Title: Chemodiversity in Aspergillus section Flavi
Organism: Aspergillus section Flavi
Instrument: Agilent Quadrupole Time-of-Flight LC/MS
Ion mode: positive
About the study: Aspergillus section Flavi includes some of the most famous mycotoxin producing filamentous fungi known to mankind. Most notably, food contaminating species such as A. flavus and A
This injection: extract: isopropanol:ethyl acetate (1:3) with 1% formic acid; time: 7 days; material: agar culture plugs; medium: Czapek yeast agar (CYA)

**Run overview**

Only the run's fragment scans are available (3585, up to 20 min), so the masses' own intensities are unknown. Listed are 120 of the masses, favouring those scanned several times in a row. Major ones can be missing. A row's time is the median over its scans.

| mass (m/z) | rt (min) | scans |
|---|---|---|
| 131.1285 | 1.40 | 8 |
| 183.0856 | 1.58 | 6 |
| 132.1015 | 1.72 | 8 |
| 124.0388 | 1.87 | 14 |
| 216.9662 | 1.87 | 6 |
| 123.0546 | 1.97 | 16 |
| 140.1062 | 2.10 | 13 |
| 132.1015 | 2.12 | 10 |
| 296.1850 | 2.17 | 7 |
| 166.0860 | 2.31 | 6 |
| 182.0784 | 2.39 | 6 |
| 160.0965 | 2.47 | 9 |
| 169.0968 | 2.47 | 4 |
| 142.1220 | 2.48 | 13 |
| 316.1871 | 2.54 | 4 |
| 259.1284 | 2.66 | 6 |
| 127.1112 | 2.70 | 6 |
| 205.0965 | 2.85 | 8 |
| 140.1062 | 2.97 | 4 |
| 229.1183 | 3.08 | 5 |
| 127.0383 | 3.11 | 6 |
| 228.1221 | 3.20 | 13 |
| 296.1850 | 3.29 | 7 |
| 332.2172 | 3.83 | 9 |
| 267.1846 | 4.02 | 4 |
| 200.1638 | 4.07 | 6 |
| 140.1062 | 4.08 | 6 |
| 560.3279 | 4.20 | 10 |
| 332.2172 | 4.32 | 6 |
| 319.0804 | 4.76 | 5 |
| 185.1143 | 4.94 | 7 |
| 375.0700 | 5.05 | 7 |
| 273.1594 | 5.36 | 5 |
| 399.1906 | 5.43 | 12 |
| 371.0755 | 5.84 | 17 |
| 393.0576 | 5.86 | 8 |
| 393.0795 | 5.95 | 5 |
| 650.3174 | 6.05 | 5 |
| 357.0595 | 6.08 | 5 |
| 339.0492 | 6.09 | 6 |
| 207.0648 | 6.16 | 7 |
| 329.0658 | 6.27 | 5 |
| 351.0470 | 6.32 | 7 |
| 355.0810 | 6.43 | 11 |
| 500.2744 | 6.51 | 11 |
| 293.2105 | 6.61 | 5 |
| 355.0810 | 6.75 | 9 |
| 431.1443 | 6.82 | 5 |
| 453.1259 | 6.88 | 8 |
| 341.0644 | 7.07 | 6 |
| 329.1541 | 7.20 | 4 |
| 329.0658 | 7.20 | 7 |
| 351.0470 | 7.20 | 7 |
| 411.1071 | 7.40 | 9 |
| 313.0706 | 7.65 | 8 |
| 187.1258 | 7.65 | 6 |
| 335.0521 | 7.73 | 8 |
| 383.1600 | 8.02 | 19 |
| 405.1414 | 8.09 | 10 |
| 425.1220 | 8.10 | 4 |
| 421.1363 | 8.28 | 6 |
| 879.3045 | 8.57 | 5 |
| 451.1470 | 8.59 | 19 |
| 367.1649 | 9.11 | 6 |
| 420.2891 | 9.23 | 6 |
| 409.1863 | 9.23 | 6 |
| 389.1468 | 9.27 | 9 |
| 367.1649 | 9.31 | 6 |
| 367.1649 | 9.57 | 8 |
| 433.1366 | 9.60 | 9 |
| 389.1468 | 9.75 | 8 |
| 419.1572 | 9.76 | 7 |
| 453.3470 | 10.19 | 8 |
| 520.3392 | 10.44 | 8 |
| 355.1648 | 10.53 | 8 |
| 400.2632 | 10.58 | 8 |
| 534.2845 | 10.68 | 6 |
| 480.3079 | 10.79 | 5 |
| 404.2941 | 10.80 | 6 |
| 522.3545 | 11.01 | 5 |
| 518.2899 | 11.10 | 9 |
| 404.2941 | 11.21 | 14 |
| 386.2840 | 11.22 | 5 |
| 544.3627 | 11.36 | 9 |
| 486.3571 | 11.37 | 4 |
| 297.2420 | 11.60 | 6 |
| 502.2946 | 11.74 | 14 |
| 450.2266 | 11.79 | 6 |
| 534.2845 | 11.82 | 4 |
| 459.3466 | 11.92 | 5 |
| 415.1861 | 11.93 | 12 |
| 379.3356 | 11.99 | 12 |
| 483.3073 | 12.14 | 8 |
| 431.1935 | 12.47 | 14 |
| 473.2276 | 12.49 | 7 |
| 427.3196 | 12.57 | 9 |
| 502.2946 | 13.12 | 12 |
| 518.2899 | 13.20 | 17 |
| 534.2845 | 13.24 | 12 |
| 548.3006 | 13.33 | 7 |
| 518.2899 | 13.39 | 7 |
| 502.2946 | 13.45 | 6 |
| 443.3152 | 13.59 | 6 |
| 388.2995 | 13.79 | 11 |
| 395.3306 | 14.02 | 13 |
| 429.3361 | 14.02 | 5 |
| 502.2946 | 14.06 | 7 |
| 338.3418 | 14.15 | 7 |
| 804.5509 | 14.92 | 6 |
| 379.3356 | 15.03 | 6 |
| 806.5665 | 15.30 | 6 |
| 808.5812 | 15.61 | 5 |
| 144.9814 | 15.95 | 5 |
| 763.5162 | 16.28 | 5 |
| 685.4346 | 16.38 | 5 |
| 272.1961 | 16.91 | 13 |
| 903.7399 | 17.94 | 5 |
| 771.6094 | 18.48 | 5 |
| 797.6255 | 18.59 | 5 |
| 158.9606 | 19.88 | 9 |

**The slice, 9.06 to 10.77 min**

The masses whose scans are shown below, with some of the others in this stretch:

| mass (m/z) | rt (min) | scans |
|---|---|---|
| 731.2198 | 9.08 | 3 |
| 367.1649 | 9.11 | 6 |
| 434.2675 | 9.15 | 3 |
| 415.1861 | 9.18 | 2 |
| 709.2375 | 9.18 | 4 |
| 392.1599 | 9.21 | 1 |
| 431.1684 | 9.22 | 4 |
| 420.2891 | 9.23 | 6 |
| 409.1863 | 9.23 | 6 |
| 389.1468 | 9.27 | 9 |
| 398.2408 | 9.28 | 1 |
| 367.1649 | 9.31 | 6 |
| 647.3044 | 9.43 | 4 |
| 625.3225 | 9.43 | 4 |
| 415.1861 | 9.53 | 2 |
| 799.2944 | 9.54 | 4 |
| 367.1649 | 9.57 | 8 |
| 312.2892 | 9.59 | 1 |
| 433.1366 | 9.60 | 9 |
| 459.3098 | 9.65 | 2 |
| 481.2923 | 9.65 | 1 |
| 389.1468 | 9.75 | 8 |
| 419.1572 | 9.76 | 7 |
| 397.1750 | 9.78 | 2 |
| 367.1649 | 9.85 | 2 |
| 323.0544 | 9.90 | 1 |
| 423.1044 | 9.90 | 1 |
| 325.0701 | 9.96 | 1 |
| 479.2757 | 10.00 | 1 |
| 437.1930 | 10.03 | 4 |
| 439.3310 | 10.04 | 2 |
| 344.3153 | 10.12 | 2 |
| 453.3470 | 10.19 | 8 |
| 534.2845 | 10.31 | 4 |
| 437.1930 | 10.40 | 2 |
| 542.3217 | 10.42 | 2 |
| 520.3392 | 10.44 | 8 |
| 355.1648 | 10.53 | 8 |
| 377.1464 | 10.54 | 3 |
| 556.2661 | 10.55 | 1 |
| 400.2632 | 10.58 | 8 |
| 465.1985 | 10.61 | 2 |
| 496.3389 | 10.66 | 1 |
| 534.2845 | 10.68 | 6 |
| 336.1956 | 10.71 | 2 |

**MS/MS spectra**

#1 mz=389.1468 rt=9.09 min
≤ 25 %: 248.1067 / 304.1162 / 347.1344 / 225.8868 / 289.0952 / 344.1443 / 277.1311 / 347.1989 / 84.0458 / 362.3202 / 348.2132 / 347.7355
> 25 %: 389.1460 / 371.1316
Composition C21H22N2NaO4+; not identified further. This ion alone may not settle the call.

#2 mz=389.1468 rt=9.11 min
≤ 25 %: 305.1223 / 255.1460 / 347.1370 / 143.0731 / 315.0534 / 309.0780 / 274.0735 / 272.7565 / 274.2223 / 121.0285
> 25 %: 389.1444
Composition C21H22N2NaO4+; not identified further. This ion alone may not settle the call.

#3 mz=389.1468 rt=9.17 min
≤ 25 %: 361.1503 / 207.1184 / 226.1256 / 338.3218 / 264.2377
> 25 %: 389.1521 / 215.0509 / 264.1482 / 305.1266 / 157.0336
Losses from the precursor: CO to 361.1503. Tentative formulas, best first: C21H20F3N2O2+, score 0.09.

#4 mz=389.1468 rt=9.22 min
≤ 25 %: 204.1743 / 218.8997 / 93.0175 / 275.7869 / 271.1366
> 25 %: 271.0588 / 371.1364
Losses from the precursor: H2O to 371.1364. Tentative formulas, best first: C21H23F2N2OS+, score 0.84; C21H22N2NaO4+, score 0.14. Top candidate: [M+H]+ of C21H22F2N2OS. Under C21H23F2N2OS+: fragments: 371.1364 C21H21F2N2S+, 271.0588 C16H12FOS+, 93.0175 C3H6FS+.

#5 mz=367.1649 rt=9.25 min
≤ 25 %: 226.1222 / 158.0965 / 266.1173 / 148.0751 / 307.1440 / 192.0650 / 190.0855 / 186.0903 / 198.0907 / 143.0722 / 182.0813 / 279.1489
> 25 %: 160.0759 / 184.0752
C21H23N2O4+; most likely C21H22N2O4 as [M+H]+. No structure assigned.
Candidates for C21H22N2O4 [M+H]+, with the chance of each:
- 42% Speradine a, CC(=O)C1=C(O)C2C3C4C(=O)N(C)c5cccc(c54)CC3C(C)(C)N2C1=O
- 58% not listed
Peak assignments:
- 148.0751 C9H10NO+
- 158.0965 C11H12N+
- 160.0759 C10H10NO+
- 182.0813 C9H12NO3+
- 184.0752 C12H10NO+
- 186.0903 C12H12NO+
- 190.0855 C11H12NO2+
- 192.0650 C10H10NO3+
- 198.0907 C13H12NO+
- 226.1222 C15H16NO+
- 266.1173 C17H16NO2+
- 279.1489 C18H19N2O+ loss of C3H4O3
- 307.1440 C19H19N2O2+ loss of C2H4O2

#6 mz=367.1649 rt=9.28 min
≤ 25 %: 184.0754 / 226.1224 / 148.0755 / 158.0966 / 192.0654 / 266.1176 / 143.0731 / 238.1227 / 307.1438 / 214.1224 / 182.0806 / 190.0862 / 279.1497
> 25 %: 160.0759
C21H23N2O4+; most likely C21H22N2O4 as [M+H]+. No structure assigned.
Candidates for C21H22N2O4 [M+H]+, with the chance of each:
- 42% Speradine a, CC(=O)C1=C(O)C2C3C4C(=O)N(C)c5cccc(c54)CC3C(C)(C)N2C1=O
- 58% not listed
Peak assignments:
- 148.0755 C9H10NO+
- 158.0966 C11H12N+
- 160.0759 C10H10NO+
- 182.0806 C9H12NO3+
- 184.0754 C12H10NO+
- 190.0862 C11H12NO2+
- 192.0654 C10H10NO3+
- 214.1224 C14H16NO+
- 226.1224 C15H16NO+
- 238.1227 C16H16NO+
- 266.1176 C17H16NO2+
- 279.1497 C18H19N2O+ loss of C3H4O3
- 307.1438 C19H19N2O2+ loss of C2H4O2

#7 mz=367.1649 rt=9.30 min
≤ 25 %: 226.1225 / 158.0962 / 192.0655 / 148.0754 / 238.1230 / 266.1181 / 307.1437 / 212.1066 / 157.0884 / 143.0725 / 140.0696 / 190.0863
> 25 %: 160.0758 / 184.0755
C21H23N2O4+; most likely C21H22N2O4 as [M+H]+. No structure assigned.
Candidates for C21H22N2O4 [M+H]+, with the chance of each:
- 42% Speradine a, CC(=O)C1=C(O)C2C3C4C(=O)N(C)c5cccc(c54)CC3C(C)(C)N2C1=O
- 58% not listed
Peak assignments:
- 140.0696 C7H10NO2+
- 148.0754 C9H10NO+
- 158.0962 C11H12N+
- 160.0758 C10H10NO+
- 184.0755 C12H10NO+
- 190.0863 C11H12NO2+
- 192.0655 C10H10NO3+
- 212.1066 C14H14NO+
- 226.1225 C15H16NO+
- 238.1230 C16H16NO+
- 266.1181 C17H16NO2+
- 307.1437 C19H19N2O2+ loss of C2H4O2

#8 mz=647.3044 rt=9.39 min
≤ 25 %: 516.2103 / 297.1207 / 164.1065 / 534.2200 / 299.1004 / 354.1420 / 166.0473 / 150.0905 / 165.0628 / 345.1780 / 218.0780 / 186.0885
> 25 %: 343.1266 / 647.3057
Best ion formula, uncertain: C35H43N4O8+.
Peak assignments:
- 150.0905 C9H12NO+
- 164.1065 C10H14NO+
- 297.1207 C17H17N2O3+
- 299.1004 C16H15N2O4+
- 343.1266 C18H19N2O5+
- 354.1420 C19H20N3O4+
- 516.2103 C29H30N3O6+
- 534.2200 C29H32N3O7+
- 647.3057 C35H43N4O8+ precursor

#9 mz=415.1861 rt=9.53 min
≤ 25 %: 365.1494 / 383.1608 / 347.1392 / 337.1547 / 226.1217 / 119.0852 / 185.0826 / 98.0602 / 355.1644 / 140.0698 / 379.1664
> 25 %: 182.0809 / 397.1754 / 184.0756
Level 4: C22H26N2O6 | [M+H]+.
Peak assignments:
- 182.0809 C9H12NO3+
- 184.0756 C12H10NO+
- 226.1217 C15H16NO+
- 337.1547 C20H21N2O3+ loss of C2H6O3
- 347.1392 C21H19N2O3+
- 365.1494 C21H21N2O4+
- 383.1608 C21H23N2O5+ loss of CH4O
- 397.1754 C22H25N2O5+ loss of H2O

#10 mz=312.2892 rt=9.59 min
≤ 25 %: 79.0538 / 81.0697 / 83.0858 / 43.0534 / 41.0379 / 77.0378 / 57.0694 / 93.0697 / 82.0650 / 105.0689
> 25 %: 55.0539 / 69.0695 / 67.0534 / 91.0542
Level 3: related to SPB 18:1;O2, with +C (+12.0000 Da). That gives C19H37NO2 ([M+H]+). The link is tentative.
Peak assignments:
- 41.0379 C3H5+
- 43.0534 C3H7+
- 55.0539 C4H7+
- 57.0694 C4H9+
- 67.0534 C5H7+
- 69.0695 C5H9+
- 77.0378 C6H5+
- 79.0538 C6H7+
- 81.0697 C6H9+
- 82.0650 C5H8N+
- 83.0858 C6H11+
- 91.0542 C7H7+
- 93.0697 C7H9+
- 105.0689 C8H9+

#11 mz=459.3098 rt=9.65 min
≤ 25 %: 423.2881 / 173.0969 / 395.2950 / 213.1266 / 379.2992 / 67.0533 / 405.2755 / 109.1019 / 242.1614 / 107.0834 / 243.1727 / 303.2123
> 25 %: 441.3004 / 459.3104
Composition C28H43O5+; not identified further.
Peak assignments:
- 213.1266 C15H17O+
- 395.2950 C27H39O2+ loss of CH2O2 + H2O
- 423.2881 C28H39O3+ loss of 2 H2O
- 441.3004 C28H41O4+ loss of H2O
- 459.3104 C28H43O5+ precursor

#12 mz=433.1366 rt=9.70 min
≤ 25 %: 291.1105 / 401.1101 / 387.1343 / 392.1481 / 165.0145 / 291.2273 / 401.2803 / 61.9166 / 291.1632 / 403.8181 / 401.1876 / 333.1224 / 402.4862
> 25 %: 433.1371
Losses from the precursor: CH4O to 401.1101. Tentative formulas, best first: C24H21N2O6+, score 0.15.

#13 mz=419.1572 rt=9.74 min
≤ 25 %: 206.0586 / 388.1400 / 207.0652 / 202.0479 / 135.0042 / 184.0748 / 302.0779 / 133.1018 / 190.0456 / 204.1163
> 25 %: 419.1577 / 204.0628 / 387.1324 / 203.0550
C22H24N2NaO5+; most likely C22H24N2O5 as [M+Na]+. No structure assigned.
Peak assignments:
- 203.0550 C9H10NNaO3+•
- 204.0628 C9H11NNaO3+
- 206.0586 C14H8NO+
- 207.0652 C11H11O4+
- 387.1324 C21H20N2NaO4+ loss of CH4O
- 388.1400 C21H21N2NaO4+•
- 419.1577 C22H24N2NaO5+ precursor

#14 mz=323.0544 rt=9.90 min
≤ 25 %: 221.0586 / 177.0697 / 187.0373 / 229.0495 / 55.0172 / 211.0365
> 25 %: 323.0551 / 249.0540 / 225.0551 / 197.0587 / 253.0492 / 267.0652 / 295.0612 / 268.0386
C18H11O6+; most likely C18H10O6 as [M+H]+. No structure assigned.
Candidates for C18H10O6 [M+H]+, with the chance of each:
- 19% 1,3,8,11-tetrahydroxytetracene-5,12-dione, O=C1c2cc(O)cc(O)c2C(=O)c2c1cc1cc(O)ccc1c2O
- 81% not listed
Peak assignments:
- 55.0172 C3H3O+
- 177.0697 C14H9+
- 187.0373 C11H7O3+
- 221.0586 C15H9O2+
- 225.0551 C14H9O3+ loss of C4H2O3
- 249.0540 C16H9O3+ loss of C2H2O3
- 253.0492 C15H9O4+ loss of C3H2O2
- 267.0652 C16H11O4+ loss of C2O2
- 295.0612 C17H11O5+ loss of CO
- 323.0551 C18H11O6+ precursor

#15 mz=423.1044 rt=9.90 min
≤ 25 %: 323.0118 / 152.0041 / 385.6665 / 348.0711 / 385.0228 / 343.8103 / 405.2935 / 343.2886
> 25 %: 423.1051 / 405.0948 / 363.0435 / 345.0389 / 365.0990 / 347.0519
Losses from the precursor: H2O to 405.0948, C2H5NO2 to 348.0711.

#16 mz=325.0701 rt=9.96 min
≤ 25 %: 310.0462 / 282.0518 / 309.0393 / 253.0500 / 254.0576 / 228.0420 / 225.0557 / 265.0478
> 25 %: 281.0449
Sterigmatocystin, C18H12O6, [M+H]+, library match (level 2). SMILES Oc1cccc2oc3c4c(cc(OC)c3c(=O)c12)OC1OC=CC41.
Peak assignments:
- 253.0500 C15H9O4+ loss of C3H4O2
- 265.0478 C16H9O4+ loss of C2H4O2
- 281.0449 C16H9O5+ loss of C2H4O
- 282.0518 C16H10O5+•
- 309.0393 C17H9O6+ loss of CH4
- 310.0462 C17H10O6+•

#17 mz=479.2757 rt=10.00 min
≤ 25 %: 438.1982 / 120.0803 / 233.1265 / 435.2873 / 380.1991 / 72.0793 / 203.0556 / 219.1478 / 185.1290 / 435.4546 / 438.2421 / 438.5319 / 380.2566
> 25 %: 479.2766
Losses from the precursor: CO2 to 435.2873. Low-mass fragments fit 120.0803 C8H10N+.

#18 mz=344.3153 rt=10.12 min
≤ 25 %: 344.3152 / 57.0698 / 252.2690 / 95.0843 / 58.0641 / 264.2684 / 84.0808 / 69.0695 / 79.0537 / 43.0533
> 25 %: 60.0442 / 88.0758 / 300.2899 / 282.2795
Composition C20H42NO3+; not identified further.
Candidates for C20H41NO3 [M+H]+, with the chance of each:
- 39% 4-(hydroxymethyl)-2-methyl-6-tetradecyl-1,3-oxazinan-5-ol, CCCCCCCCCCCCCCC1OC(C)NC(CO)C1O
- 61% not listed
Peak assignments:
- 57.0698 C4H9+
- 58.0641 C3H8N+
- 60.0442 C2H6NO+
- 69.0695 C5H9+
- 79.0537 C6H7+
- 84.0808 C5H10N+
- 88.0758 C4H10NO+
- 95.0843 C7H11+
- 252.2690 C17H34N+ loss of C3H8O3
- 264.2684 C18H34N+
- 282.2795 C18H36NO+ loss of C2H6O2
- 300.2899 C18H38NO2+ loss of C2H4O
- 344.3152 C20H42NO3+ precursor

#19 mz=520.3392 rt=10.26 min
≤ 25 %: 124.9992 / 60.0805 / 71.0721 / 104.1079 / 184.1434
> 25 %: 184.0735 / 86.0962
Level 3: LPC 18:2 | C26H50NO7P | [M+H]+.
Peak assignments:
- 60.0805 C3H10N+
- 86.0962 C5H12N+
- 124.9992 C2H6O4P+
- 184.0735 C5H15NO4P+

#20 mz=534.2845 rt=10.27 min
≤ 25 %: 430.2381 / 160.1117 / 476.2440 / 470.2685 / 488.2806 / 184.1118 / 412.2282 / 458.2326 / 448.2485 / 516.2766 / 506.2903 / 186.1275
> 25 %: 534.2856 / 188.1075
C32H40NO6+; most likely C32H39NO6 as [M+H]+. No structure assigned.
Candidates for C32H39NO6 [M+H]+, with the chance of each:
- 12% C=CC(C)(C)c1ccc2c(c1)NC(=O)C1(C)C(CCC3(O)C4=CC(=O)C5OC4(CCC31C)OC5(C)C)CC2=O (in silico)
- 88% not listed
Peak assignments:
- 160.1117 C11H14N+
- 184.1118 C13H14N+
- 186.1275 C13H16N+
- 188.1075 C12H14NO+
- 412.2282 C28H30NO2+
- 430.2381 C28H32NO3+
- 448.2485 C28H34NO4+ loss of C4H6O2
- 458.2326 C29H32NO4+ loss of C3H8O2
- 470.2685 C31H36NO3+ loss of CH2O2 + H2O
- 476.2440 C29H34NO5+ loss of C3H6O
- 488.2806 C31H38NO4+ loss of CH2O2
- 506.2903 C31H40NO5+ loss of CO
- 516.2766 C32H38NO5+ loss of H2O
- 534.2856 C32H40NO6+ precursor

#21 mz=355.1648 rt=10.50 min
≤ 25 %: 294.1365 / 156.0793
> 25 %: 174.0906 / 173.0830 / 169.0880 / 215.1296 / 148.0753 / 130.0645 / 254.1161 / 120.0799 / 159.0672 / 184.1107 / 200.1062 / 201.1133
Tentatively Asperorydine H, CNc1cccc2c1C(=O)C1C3C(O)=C(C(C)=O)C(=O)N3C(C)(C)C1C2 (C20H22N2O4, [M+H]+).
Candidates for C20H22N2O4 [M+H]+, with the chance of each:
- 55% Asperorydine H, CNc1cccc2c1C(=O)C1C3C(O)=C(C(C)=O)C(=O)N3C(C)(C)C1C2
- 45% not listed
Peak assignments:
- 120.0799 C8H10N+
- 130.0645 C9H8N+
- 148.0753 C9H10NO+
- 156.0793 C11H10N+
- 159.0672 C10H9NO+•
- 169.0880 C12H11N+•
- 173.0830 C11H11NO+•
- 174.0906 C11H12NO+
- 184.1107 C13H14N+
- 200.1062 C13H14NO+
- 201.1133 C13H15NO+•
- 215.1296 C14H17NO+•
- 254.1161 C16H16NO2+
- 294.1365 C18H18N2O2+•

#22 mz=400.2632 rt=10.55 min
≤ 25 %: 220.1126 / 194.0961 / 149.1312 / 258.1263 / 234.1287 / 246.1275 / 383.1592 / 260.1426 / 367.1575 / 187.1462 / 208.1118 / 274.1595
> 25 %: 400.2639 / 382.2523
C28H34NO+; most likely C28H33NO as [M+H]+. No structure assigned.
Peak assignments:
- 149.1312 C11H17+
- 187.1462 C14H19+
- 194.0961 C14H12N+
- 208.1118 C15H14N+
- 220.1126 C16H14N+
- 234.1287 C17H16N+
- 246.1275 C18H16N+
- 258.1263 C19H16N+
- 260.1426 C19H18N+
- 382.2523 C28H32N+ loss of H2O
- 400.2639 C28H34NO+ precursor

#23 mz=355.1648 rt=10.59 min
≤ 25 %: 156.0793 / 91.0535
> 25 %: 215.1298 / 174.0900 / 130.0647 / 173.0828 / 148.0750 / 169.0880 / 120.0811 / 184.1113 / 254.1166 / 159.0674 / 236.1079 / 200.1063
Tentatively Asperorydine H, CNc1cccc2c1C(=O)C1C3C(O)=C(C(C)=O)C(=O)N3C(C)(C)C1C2 (C20H22N2O4, [M+H]+).
Candidates for C20H22N2O4 [M+H]+, with the chance of each:
- 53% Asperorydine H, CNc1cccc2c1C(=O)C1C3C(O)=C(C(C)=O)C(=O)N3C(C)(C)C1C2
- 47% not listed
Peak assignments:
- 91.0535 C7H7+
- 120.0811 C8H10N+
- 130.0647 C9H8N+
- 148.0750 C9H10NO+
- 156.0793 C11H10N+
- 159.0674 C10H9NO+•
- 169.0880 C12H11N+•
- 173.0828 C11H11NO+•
- 174.0900 C11H12NO+
- 184.1113 C13H14N+
- 200.1063 C13H14NO+
- 215.1298 C14H17NO+•
- 236.1079 C16H14NO+
- 254.1166 C16H16NO2+

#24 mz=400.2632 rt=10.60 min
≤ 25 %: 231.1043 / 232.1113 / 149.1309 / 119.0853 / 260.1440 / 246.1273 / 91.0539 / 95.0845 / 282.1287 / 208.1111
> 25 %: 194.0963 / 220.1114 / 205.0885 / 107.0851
C28H34NO+; most likely C28H33NO as [M+H]+. No structure assigned.
Peak assignments:
- 91.0539 C7H7+
- 95.0845 C7H11+
- 107.0851 C8H11+
- 119.0853 C9H11+
- 194.0963 C14H12N+
- 205.0885 C15H11N+•
- 208.1111 C15H14N+
- 220.1114 C16H14N+
- 231.1043 C17H13N+•
- 232.1113 C17H14N+
- 246.1273 C18H16N+
- 260.1440 C19H18N+

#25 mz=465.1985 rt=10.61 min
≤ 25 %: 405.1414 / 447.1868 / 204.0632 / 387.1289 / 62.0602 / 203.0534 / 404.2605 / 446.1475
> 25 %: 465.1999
C24H30N2NaO6+; most likely C24H30N2O6 as [M+Na]+. No structure assigned. This ion alone may not settle the call.
Peak assignments:
- 62.0602 C2H8NO+
- 204.0632 C9H11NNaO3+
- 405.1414 C21H22N2NaO5+ loss of C3H8O
- 447.1868 C24H28N2NaO5+ loss of H2O
- 465.1999 C24H30N2NaO6+ precursor

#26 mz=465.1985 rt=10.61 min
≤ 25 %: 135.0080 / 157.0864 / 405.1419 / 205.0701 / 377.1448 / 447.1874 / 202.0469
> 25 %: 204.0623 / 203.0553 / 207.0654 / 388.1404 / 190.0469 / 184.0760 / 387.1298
Losses from the precursor: H2O to 447.1874. Tentative formulas, best first: C24H30N2NaO6+, score 0.22; C21H29N4O8+, score 0.13.

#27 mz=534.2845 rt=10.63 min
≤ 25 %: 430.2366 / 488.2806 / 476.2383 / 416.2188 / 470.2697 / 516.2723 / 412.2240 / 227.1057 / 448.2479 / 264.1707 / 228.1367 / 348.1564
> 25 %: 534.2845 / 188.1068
Best ion formula, uncertain: C32H40NO6+.
Candidates for C32H39NO6 [M+H]+, with the chance of each:
- 15% SMTP-4, CC(C)=CCCC(C)=CCCC1(C)Oc2c(c(O)cc3c2CN(C(Cc2ccccc2)C(=O)O)C3=O)CC1O
- 8% CC1CCC2C(C)(C)C(O)CCC2(C)C12Cc1c(O)cc3c(c1O2)CN(C(Cc1ccccc1)C(=O)O)C3=O
- 77% not listed
Peak assignments:
- 188.1068 C12H14NO+
- 227.1057 C15H15O2+
- 228.1367 C15H18NO+
- 348.1564 C22H22NO3+
- 412.2240 C28H30NO2+
- 416.2188 C27H30NO3+
- 430.2366 C28H32NO3+
- 448.2479 C28H34NO4+ loss of C4H6O2
- 470.2697 C31H36NO3+ loss of CH2O2 + H2O
- 488.2806 C31H38NO4+ loss of CH2O2
- 516.2723 C32H38NO5+ loss of H2O
- 534.2845 C32H40NO6+ precursor

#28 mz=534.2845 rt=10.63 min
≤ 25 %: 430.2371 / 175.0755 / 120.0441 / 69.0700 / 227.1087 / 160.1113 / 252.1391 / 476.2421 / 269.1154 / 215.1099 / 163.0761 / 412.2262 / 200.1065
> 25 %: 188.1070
Low-mass fragments fit 160.1113 C11H14N+, 69.0700 C5H9+.

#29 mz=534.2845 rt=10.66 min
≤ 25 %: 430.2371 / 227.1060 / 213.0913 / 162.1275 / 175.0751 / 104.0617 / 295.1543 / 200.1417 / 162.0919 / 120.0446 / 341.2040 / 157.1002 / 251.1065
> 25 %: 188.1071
Low-mass fragments fit 162.1275 C11H16N+, 157.1002 C12H13+.

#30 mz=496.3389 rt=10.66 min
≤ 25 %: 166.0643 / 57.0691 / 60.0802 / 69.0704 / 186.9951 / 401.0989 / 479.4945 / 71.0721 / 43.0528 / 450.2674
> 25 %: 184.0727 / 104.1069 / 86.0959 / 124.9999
lysophosphatidylcholine; LPC 16:0; C24H50NO7P; [M+H]+. The spectrum gives chain length, not branching or attachment site.
Peak assignments:
- 57.0691 C4H9+
- 60.0802 C3H10N+
- 69.0704 C5H9+
- 86.0959 C5H12N+
- 104.1069 C5H14NO+
- 124.9999 C2H6O4P+
- 166.0643 C12H8N+
- 184.0727 C5H15NO4P+

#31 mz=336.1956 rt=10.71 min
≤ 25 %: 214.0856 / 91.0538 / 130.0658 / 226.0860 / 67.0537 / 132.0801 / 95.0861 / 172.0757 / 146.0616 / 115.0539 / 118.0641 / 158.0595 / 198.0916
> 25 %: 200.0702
[M+H]+ of C22H25NO2; a weak lead is CC=CC1Oc2c(-c3ccccc3)c[nH]c(=O)c2C2C(C)CCCC12 or something close to it.
Candidates for C22H25NO2 [M+H]+, with the chance of each:
- 24% CC=CC1Oc2c(-c3ccccc3)c[nH]c(=O)c2C2C(C)CCCC12
- 13% CC1CCCC2C=CC(C)C3(C(=O)NC=C(c4ccccc4)C3=O)C12
- 3% CC=CC1Oc2c(-c3ccccc3)c[nH]c(=O)c2C2CC(C)CCC12
- 3% C=C1CC(C)CC2(C)C(C)Oc3c(-c4ccccc4)c[nH]c(=O)c3C12 (in silico)
- 57% not listed
Peak assignments:
- 67.0537 C5H7+
- 91.0538 C7H7+
- 95.0861 C7H11+
- 130.0658 C9H8N+
- 132.0801 C9H10N+
- 172.0757 C11H10NO+
- 200.0702 C12H10NO2+
- 214.0856 C13H12NO2+
- 226.0860 C14H12NO2+

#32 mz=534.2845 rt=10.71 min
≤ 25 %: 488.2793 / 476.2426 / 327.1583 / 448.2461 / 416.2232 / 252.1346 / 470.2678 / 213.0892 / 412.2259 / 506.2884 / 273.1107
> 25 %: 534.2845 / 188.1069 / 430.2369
Losses from the precursor: CH2O2 to 488.2793. Tentative formulas, best first: C32H40NO6+, score 0.72; C27H45NNaO6S+, score 0.21. Top candidate: [M+H]+ of C32H39NO6. Under C32H40NO6+: fragments: 488.2793 C31H38NO4+, 476.2426 C29H34NO5+, 470.2678 C31H36NO3+, 448.2461 C28H34NO4+, 430.2369 C28H32NO3+, 416.2232 C27H30NO3+, 327.1583 C20H23O4+, 213.0892 C14H13O2+, 188.1069 C12H14NO+.

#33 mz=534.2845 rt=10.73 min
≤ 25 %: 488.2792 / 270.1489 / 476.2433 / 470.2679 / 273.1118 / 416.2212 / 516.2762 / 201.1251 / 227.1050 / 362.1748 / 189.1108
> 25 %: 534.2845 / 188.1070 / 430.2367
Losses from the precursor: CH2O2 to 488.2792. Tentative formulas, best first: C32H40NO6+, score 0.74; C27H45NNaO6S+, score 0.16. Under C32H40NO6+: peaks explained: 488.2792 C31H38NO4+, 476.2433 C29H34NO5+, 470.2679 C31H36NO3+, 430.2367 C28H32NO3+, 416.2212 C27H30NO3+, 273.1118 C16H17O4+, 270.1489 C17H20NO2+, 188.1070 C12H14NO+.

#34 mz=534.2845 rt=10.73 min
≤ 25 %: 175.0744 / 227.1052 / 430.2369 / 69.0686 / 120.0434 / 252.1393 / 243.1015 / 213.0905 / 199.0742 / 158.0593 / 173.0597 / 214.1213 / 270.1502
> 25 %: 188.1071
Tentative formulas, best first: C32H40NO6+, score 0.50; C27H45NNaO6S+, score 0.10. Under C32H40NO6+: fragment formulas: 430.2369 C28H32NO3+, 252.1393 C17H18NO+, 243.1015 C15H15O3+, 227.1052 C15H15O2+, 214.1213 C14H16NO+, 213.0905 C14H13O2+, 199.0742 C13H11O2+, 188.1071 C12H14NO+, 175.0744 C11H11O2+, 173.0597 C11H9O2+, 158.0593 C10H8NO+, 120.0434 C7H6NO+, 69.0686 C5H9+.

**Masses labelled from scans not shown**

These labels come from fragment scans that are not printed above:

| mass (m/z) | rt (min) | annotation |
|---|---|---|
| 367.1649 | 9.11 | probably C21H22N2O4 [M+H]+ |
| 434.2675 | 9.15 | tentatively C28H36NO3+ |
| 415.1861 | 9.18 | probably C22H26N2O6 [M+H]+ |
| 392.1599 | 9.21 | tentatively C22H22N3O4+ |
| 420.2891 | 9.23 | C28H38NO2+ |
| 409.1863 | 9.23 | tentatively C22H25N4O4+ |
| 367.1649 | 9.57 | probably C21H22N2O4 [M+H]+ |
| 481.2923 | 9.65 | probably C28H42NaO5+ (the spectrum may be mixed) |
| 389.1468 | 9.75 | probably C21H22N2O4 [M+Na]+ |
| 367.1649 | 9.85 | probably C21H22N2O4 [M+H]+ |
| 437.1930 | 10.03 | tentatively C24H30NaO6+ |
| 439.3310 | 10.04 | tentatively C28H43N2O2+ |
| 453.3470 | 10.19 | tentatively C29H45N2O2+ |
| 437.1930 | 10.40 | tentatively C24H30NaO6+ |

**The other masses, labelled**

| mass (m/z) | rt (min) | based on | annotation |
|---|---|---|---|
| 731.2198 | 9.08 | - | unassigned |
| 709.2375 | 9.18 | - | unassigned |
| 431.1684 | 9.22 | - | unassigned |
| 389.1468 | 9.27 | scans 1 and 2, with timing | probably [M+Na]+ of the molecule that gives 367.1649 (C21H22N2O4) |
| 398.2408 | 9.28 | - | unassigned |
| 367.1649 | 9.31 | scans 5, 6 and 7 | probably C21H22N2O4 [M+H]+ |
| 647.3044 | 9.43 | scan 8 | tentatively C35H43N4O8+ |
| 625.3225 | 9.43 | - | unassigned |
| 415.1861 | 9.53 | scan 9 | probably C22H26N2O6 [M+H]+ |
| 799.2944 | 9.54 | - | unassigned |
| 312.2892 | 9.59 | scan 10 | probably C19H37NO2 [M+H]+ |
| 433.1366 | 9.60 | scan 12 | unassigned |
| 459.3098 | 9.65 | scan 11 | C28H43O5+ |
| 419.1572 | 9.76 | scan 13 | probably C22H24N2O5 [M+Na]+ |
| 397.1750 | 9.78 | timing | probably [M+H]+ of the molecule that gives 419.1572 (C22H24N2O5) |
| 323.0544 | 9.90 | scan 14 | probably C18H10O6 [M+H]+ |
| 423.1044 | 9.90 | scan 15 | unassigned |
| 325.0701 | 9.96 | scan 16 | putatively Sterigmatocystin, C18H12O6 [M+H]+ |
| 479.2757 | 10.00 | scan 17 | unassigned |
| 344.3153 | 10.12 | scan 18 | C20H42NO3+ |
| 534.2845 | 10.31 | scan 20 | probably C32H39NO6 [M+H]+ |
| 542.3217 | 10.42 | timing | probably [M+Na]+ of the molecule that gives 520.3392 (LPC 18:2) |
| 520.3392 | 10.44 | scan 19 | LPC 18:2, C26H50NO7P [M+H]+ |
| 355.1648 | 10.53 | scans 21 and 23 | tentatively Asperorydine H, C20H22N2O4 [M+H]+ |
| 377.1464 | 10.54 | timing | probably [M+Na]+ of the molecule that gives 355.1648 (tentatively Asperorydine H) |
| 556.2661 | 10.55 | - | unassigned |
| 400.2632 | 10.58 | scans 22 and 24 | probably C28H33NO [M+H]+ |
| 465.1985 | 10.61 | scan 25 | probably C24H30N2O6 [M+Na]+ |
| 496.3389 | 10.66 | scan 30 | LPC 16:0, C24H50NO7P [M+H]+ |
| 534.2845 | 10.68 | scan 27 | tentatively C32H40NO6+ |
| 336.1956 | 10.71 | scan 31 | tentatively CC=CC1Oc2c(-c3ccccc3)c[nH]c(=O)c2C2C(C)CCCC12 or an isomer, C22H25NO2 [M+H]+ |

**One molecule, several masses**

- At 9.31 min, 2 masses probably come from one molecule, C21H22N2O4: 367.1649 [M+H]+ and 389.1468 [M+Na]+.
- At 9.76 min, 2 masses probably come from one molecule, C22H24N2O5: 419.1572 [M+Na]+ and 397.1750 [M+H]+.
- At 10.44 min, 2 masses probably come from one molecule, LPC 18:2 (C26H50NO7P): 520.3392 [M+H]+ and 542.3217 [M+Na]+.
- At 10.53 min, 2 masses probably come from one molecule, tentatively Asperorydine H (C20H22N2O4): 355.1648 [M+H]+ and 377.1464 [M+Na]+.